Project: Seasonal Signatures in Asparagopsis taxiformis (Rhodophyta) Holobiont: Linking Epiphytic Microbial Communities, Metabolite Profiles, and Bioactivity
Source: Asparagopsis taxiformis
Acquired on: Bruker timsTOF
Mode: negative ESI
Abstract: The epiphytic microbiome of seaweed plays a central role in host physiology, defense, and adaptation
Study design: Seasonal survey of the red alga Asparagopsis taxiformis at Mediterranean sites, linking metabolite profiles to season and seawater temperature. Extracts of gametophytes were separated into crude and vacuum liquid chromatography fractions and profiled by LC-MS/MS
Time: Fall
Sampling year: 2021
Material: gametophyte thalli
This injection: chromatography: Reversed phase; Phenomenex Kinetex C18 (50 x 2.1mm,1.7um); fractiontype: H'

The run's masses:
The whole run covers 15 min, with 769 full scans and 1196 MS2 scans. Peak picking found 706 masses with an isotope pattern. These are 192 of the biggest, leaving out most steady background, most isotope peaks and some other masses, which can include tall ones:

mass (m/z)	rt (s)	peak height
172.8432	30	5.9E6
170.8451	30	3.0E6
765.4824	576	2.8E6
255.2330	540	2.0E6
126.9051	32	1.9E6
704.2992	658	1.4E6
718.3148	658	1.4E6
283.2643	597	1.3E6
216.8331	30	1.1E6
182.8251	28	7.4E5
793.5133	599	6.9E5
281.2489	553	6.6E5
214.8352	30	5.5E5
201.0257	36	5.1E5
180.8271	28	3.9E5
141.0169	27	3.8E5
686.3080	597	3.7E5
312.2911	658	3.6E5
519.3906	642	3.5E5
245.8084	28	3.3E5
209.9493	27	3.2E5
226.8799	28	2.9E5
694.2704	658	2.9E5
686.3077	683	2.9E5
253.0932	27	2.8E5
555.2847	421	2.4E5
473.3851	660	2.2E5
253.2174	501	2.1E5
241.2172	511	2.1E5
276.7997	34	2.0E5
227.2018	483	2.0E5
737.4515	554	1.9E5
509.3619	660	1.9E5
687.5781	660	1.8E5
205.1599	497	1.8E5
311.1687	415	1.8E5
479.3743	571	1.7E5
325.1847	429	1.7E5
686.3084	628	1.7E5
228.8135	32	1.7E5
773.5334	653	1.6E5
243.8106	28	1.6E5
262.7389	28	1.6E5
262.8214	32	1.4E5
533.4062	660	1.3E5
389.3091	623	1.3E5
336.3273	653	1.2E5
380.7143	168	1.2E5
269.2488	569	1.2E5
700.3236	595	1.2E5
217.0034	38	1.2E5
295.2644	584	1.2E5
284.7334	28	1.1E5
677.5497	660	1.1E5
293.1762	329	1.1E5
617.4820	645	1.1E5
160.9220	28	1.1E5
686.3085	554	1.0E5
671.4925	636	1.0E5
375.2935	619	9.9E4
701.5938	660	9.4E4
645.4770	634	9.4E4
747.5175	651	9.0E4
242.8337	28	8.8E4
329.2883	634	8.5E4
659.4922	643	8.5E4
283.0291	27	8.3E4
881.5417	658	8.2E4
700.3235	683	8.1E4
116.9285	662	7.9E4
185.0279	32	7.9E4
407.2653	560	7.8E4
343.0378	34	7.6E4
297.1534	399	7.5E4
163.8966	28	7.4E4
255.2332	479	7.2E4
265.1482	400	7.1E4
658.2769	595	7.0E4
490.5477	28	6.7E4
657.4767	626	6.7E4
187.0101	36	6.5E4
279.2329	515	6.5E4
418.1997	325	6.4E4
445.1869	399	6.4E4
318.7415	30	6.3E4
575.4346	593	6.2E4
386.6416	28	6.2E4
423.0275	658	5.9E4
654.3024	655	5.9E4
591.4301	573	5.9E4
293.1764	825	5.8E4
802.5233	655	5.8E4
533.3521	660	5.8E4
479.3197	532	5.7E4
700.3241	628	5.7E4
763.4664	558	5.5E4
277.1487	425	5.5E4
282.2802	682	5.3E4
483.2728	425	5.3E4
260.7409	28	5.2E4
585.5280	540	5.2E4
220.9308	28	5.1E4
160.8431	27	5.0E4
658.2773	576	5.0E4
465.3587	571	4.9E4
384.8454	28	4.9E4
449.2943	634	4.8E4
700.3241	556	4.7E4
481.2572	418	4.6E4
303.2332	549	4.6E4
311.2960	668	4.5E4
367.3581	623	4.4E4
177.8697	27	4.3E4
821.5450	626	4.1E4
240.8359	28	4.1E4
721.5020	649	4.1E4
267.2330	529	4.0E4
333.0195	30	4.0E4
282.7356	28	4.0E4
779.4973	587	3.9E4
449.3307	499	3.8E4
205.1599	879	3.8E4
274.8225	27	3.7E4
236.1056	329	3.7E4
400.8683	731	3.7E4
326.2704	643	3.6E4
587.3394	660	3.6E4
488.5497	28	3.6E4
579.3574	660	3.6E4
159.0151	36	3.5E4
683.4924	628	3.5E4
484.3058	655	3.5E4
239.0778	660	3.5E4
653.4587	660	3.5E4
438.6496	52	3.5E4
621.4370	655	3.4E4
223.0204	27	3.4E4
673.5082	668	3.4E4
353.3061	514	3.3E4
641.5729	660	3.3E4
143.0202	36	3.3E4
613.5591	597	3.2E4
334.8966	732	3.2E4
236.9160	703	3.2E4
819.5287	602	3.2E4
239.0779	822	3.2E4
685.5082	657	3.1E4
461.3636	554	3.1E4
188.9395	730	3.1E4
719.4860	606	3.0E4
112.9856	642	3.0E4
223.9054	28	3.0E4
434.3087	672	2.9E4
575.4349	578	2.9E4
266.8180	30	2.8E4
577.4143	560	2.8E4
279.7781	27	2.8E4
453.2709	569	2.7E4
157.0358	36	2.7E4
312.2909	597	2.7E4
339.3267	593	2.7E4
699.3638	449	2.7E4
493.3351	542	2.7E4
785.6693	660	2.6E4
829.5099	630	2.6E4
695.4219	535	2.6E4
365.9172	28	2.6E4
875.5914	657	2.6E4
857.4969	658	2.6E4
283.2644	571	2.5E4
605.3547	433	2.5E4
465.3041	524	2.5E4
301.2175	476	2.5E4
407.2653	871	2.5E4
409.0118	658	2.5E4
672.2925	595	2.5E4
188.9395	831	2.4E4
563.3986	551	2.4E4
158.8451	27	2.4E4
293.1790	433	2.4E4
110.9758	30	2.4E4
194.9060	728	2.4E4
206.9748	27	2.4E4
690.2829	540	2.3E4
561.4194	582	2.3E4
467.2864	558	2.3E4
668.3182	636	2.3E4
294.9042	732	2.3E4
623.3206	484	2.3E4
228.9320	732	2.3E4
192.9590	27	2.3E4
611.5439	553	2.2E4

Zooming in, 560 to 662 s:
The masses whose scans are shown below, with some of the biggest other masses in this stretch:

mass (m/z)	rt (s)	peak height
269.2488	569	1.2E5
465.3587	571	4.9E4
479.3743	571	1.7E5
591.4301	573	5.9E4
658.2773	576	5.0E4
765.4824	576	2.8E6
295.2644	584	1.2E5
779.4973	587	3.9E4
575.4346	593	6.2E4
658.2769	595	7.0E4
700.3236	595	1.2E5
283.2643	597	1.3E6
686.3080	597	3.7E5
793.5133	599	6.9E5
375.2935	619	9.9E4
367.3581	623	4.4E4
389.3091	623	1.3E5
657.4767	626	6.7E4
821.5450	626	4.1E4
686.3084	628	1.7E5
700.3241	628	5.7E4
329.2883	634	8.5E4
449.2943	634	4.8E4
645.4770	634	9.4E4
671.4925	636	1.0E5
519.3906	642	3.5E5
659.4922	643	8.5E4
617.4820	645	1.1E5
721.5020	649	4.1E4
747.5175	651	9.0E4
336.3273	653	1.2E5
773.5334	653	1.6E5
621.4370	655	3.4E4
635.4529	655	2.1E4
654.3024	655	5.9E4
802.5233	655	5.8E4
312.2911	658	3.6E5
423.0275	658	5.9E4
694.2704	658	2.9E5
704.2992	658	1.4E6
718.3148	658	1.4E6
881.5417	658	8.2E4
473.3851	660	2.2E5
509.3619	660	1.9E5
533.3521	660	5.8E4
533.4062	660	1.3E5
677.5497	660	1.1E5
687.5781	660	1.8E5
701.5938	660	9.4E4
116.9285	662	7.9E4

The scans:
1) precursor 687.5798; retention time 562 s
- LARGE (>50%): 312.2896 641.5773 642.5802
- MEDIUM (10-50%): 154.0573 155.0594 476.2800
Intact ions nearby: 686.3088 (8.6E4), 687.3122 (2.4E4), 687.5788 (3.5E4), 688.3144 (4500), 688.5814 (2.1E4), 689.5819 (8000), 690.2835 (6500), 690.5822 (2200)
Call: Ion formula probably C40H79O8-. This scan alone may not settle the call.

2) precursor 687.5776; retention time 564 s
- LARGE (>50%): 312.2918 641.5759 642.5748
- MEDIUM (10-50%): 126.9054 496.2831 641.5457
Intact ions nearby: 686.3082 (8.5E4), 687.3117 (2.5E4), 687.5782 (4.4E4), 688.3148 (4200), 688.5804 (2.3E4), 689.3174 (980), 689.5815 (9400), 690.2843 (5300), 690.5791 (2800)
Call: Ion formula probably C40H79O8-. This scan alone may not settle the call.

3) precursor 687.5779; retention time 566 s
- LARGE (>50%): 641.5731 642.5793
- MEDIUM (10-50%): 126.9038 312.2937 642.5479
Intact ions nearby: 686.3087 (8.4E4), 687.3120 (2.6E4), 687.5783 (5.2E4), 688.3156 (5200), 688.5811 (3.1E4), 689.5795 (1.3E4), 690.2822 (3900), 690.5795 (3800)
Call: Ion formula probably C40H79O8-. This scan alone may not settle the call. (p = 0.85)

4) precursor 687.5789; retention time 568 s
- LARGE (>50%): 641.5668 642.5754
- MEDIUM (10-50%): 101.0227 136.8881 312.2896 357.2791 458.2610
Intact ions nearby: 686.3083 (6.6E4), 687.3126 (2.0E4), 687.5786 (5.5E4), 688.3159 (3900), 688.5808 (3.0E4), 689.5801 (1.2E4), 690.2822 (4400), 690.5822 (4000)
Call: Ion formula probably C40H79O8-. This scan alone may not settle the call.

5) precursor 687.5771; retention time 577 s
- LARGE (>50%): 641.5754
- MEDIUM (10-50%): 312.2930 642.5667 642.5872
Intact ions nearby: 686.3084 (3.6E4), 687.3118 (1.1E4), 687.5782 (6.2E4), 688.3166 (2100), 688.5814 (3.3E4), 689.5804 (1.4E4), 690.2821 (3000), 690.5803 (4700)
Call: Ion formula probably C40H79O8-. This scan alone may not settle the call. Some main peaks are unassigned, so the spectrum may be mixed.

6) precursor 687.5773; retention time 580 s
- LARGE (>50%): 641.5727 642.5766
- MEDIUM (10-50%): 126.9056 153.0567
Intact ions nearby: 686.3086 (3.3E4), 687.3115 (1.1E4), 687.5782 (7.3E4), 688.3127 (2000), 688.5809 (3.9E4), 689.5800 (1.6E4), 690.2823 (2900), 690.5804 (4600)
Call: Ion formula probably C40H79O8-. This scan alone may not settle the call. (p = 0.84)

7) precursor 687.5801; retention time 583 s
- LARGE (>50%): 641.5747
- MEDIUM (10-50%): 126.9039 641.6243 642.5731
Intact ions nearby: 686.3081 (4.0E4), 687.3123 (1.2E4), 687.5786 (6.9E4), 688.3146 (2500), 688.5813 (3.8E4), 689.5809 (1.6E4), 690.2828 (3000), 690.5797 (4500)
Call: Ion formula probably C40H79O8-. This scan alone may not settle the call. (p = 0.84)

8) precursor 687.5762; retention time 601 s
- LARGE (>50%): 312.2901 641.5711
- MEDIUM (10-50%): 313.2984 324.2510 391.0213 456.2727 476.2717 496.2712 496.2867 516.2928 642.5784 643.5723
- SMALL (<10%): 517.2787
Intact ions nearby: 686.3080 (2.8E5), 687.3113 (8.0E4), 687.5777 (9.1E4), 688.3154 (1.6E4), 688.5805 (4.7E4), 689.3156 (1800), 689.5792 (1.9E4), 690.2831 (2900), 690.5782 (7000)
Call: Ion formula probably C40H79O8-. This scan alone may not settle the call. Some main peaks are unassigned, so the spectrum may be mixed. The spectrum may be mixed.

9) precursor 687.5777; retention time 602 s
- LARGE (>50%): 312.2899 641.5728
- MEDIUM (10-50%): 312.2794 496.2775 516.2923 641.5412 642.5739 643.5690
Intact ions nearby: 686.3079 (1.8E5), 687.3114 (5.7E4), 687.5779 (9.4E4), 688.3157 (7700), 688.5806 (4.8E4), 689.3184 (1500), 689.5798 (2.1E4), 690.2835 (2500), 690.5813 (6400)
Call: Ion formula probably C40H79O8-. This scan alone may not settle the call. Some main peaks are unassigned, so the spectrum may be mixed.

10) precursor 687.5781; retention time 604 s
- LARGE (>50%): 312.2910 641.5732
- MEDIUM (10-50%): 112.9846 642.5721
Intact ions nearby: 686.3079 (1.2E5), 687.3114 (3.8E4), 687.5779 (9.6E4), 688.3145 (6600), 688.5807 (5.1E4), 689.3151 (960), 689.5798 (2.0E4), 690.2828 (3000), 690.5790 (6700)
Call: Ion formula probably C40H79O8-. This scan alone may not settle the call. Some main peaks are unassigned, so the spectrum may be mixed.

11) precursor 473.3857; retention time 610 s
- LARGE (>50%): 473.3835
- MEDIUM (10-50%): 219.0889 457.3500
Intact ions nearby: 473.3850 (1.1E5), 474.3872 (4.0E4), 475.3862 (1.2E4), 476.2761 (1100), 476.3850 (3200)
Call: Ion formula probably C27H53O6-. This ion alone may not settle the call.

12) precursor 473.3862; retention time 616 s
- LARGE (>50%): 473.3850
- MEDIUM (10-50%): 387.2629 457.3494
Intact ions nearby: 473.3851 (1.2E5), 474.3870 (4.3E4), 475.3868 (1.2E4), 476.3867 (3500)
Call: Ion formula probably C27H53O6-. This scan alone may not settle the call.

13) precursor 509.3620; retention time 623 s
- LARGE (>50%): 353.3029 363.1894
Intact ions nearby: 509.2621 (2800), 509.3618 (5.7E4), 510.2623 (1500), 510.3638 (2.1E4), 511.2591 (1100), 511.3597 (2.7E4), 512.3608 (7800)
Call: Ion formula probably C27H54ClO6-. This ion alone may not settle the call. Some main peaks are unassigned, so the spectrum may be mixed.

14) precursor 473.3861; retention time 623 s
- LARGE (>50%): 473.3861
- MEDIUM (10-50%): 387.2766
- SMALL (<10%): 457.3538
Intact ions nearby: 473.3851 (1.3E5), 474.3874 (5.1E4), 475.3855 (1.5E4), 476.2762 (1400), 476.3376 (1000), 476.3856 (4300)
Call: Ion formula probably C27H53O6-. This scan alone may not settle the call. (p = 0.82)

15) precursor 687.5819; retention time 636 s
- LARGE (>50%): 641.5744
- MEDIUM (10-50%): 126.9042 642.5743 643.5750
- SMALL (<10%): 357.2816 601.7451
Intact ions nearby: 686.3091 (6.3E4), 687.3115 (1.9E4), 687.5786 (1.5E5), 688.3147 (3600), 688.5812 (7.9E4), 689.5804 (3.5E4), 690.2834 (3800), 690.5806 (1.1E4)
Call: Likely inorganic or metal-containing ion. (p = 0.80)

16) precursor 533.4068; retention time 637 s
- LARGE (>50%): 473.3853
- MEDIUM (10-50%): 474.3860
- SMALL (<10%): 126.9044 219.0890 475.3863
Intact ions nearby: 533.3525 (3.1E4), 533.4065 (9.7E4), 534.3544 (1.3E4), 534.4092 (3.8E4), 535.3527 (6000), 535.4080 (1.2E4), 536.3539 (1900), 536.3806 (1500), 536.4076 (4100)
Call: Ion formula probably C29H57O8-. This ion alone may not settle the call. (p = 0.59)

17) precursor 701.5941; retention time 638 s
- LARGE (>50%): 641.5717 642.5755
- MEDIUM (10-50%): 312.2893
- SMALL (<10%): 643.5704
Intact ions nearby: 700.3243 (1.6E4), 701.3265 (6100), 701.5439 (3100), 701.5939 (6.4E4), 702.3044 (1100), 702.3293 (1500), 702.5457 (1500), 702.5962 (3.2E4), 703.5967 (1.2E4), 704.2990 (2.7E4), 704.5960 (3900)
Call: Ion formula probably C41H81O8-. This ion alone may not settle the call. (p = 0.59)

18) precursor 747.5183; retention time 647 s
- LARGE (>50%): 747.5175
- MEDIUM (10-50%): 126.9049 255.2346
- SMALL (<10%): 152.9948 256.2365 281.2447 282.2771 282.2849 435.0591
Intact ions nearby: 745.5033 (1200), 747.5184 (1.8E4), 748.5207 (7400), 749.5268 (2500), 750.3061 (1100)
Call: Ion formula C40H76O10P-; adduct and structure open. This scan alone may not settle the call.

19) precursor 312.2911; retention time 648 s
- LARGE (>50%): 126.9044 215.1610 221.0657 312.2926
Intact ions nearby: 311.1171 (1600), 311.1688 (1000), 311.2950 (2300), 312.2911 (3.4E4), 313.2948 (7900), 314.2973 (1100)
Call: Ion formula C19H38NO2-; adduct and structure open. This scan alone may not settle the call. Some main peaks are unassigned, so the spectrum may be mixed.

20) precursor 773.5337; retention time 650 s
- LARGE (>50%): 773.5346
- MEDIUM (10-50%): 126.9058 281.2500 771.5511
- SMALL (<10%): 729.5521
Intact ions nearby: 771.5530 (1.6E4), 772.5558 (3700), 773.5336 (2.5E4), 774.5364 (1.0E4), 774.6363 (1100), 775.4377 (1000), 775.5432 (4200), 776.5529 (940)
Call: Ion formula probably C42H78O10P-.

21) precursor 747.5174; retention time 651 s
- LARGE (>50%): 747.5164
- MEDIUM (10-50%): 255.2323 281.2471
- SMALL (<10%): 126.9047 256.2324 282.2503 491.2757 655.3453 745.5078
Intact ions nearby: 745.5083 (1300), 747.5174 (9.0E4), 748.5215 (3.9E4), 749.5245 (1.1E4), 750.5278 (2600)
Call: Ion formula C40H76O10P-; adduct and structure open. This scan alone may not settle the call.

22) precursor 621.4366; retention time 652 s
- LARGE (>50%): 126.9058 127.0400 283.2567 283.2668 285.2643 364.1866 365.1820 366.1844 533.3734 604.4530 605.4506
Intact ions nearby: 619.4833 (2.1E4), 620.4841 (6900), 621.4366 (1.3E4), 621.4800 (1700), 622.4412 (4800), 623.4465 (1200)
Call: Ion formula probably C36H61O8-. This scan alone may not settle the call. Some main peaks are unassigned, so the spectrum may be mixed.

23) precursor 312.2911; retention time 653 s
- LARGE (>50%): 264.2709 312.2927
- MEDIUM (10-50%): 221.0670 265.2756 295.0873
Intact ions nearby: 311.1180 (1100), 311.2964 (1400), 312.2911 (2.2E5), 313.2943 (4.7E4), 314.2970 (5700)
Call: Ion formula probably C19H38NO2-. (p = 0.67).
Candidates for C19H39NO2 [M-H]-, with the chance of each:
- CCCCCCCCCCCCCNC(CC(C)C)C(=O)O (0.10)
- 2-aminononadecanoic acid, CCCCCCCCCCCCCCCCCC(N)C(=O)O (0.05)
- none of these (0.85)

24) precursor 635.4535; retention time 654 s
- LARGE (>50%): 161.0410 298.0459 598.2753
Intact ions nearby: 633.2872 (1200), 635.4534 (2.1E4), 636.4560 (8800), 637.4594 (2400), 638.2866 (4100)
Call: Ion formula C37H63O8-; adduct and structure open. This scan alone may not settle the call.

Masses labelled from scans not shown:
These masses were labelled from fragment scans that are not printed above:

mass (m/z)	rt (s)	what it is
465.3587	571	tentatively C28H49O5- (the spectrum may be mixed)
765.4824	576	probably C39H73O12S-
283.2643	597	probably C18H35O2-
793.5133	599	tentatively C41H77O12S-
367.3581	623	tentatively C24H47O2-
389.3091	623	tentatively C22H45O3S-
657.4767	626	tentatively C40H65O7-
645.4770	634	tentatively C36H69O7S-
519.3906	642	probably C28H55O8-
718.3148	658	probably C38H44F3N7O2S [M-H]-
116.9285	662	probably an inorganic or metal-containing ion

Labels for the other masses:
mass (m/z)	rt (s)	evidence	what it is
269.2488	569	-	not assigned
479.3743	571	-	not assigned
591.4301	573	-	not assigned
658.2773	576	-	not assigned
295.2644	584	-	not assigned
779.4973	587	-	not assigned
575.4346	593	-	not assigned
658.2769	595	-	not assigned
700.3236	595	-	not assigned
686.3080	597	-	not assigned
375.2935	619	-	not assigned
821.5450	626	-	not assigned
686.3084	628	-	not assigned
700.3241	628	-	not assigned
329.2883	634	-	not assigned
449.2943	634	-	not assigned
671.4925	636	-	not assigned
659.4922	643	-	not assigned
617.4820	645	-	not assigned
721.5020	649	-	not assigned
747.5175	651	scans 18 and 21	probably C40H76O10P-
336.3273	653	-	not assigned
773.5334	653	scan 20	tentatively C42H78O10P-
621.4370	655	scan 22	tentatively C36H61O8- (the spectrum may be mixed)
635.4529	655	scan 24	probably C37H63O8-
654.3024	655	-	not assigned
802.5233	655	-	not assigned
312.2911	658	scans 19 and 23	probably C19H38NO2- (the spectrum may be mixed)
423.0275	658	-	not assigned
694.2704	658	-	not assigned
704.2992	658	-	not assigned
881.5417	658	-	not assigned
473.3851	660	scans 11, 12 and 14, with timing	probably [M-H]- of the molecule that gives 533.4062 (tentatively C27H54O6)
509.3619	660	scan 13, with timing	probably [M+Cl]- of the molecule that gives 533.4062 (tentatively C27H54O6)
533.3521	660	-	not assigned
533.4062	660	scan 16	tentatively C29H57O8-, which with 473.3851 and 509.3619 fits [M+CH3COO]- of C27H54O6
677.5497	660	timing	probably [M+Cl]- of the molecule that gives 701.5938 (tentatively C39H78O6)
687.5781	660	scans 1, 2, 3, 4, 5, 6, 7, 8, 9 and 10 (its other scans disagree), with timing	probably [M+HCOO]- of the molecule that gives 701.5938 (tentatively C39H78O6)
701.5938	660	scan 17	tentatively C41H81O8-, which with 687.5781 and 677.5497 fits [M+CH3COO]- of C39H78O6

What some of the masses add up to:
- At 660 s, 3 masses probably come from one molecule, C27H54O6: 533.4062 [M+CH3COO]-, 473.3851 [M-H]- and 509.3619 [M+Cl]-.
- At 660 s, 3 masses probably come from one molecule, C39H78O6: 701.5938 [M+CH3COO]-, 687.5781 [M+HCOO]- and 677.5497 [M+Cl]-.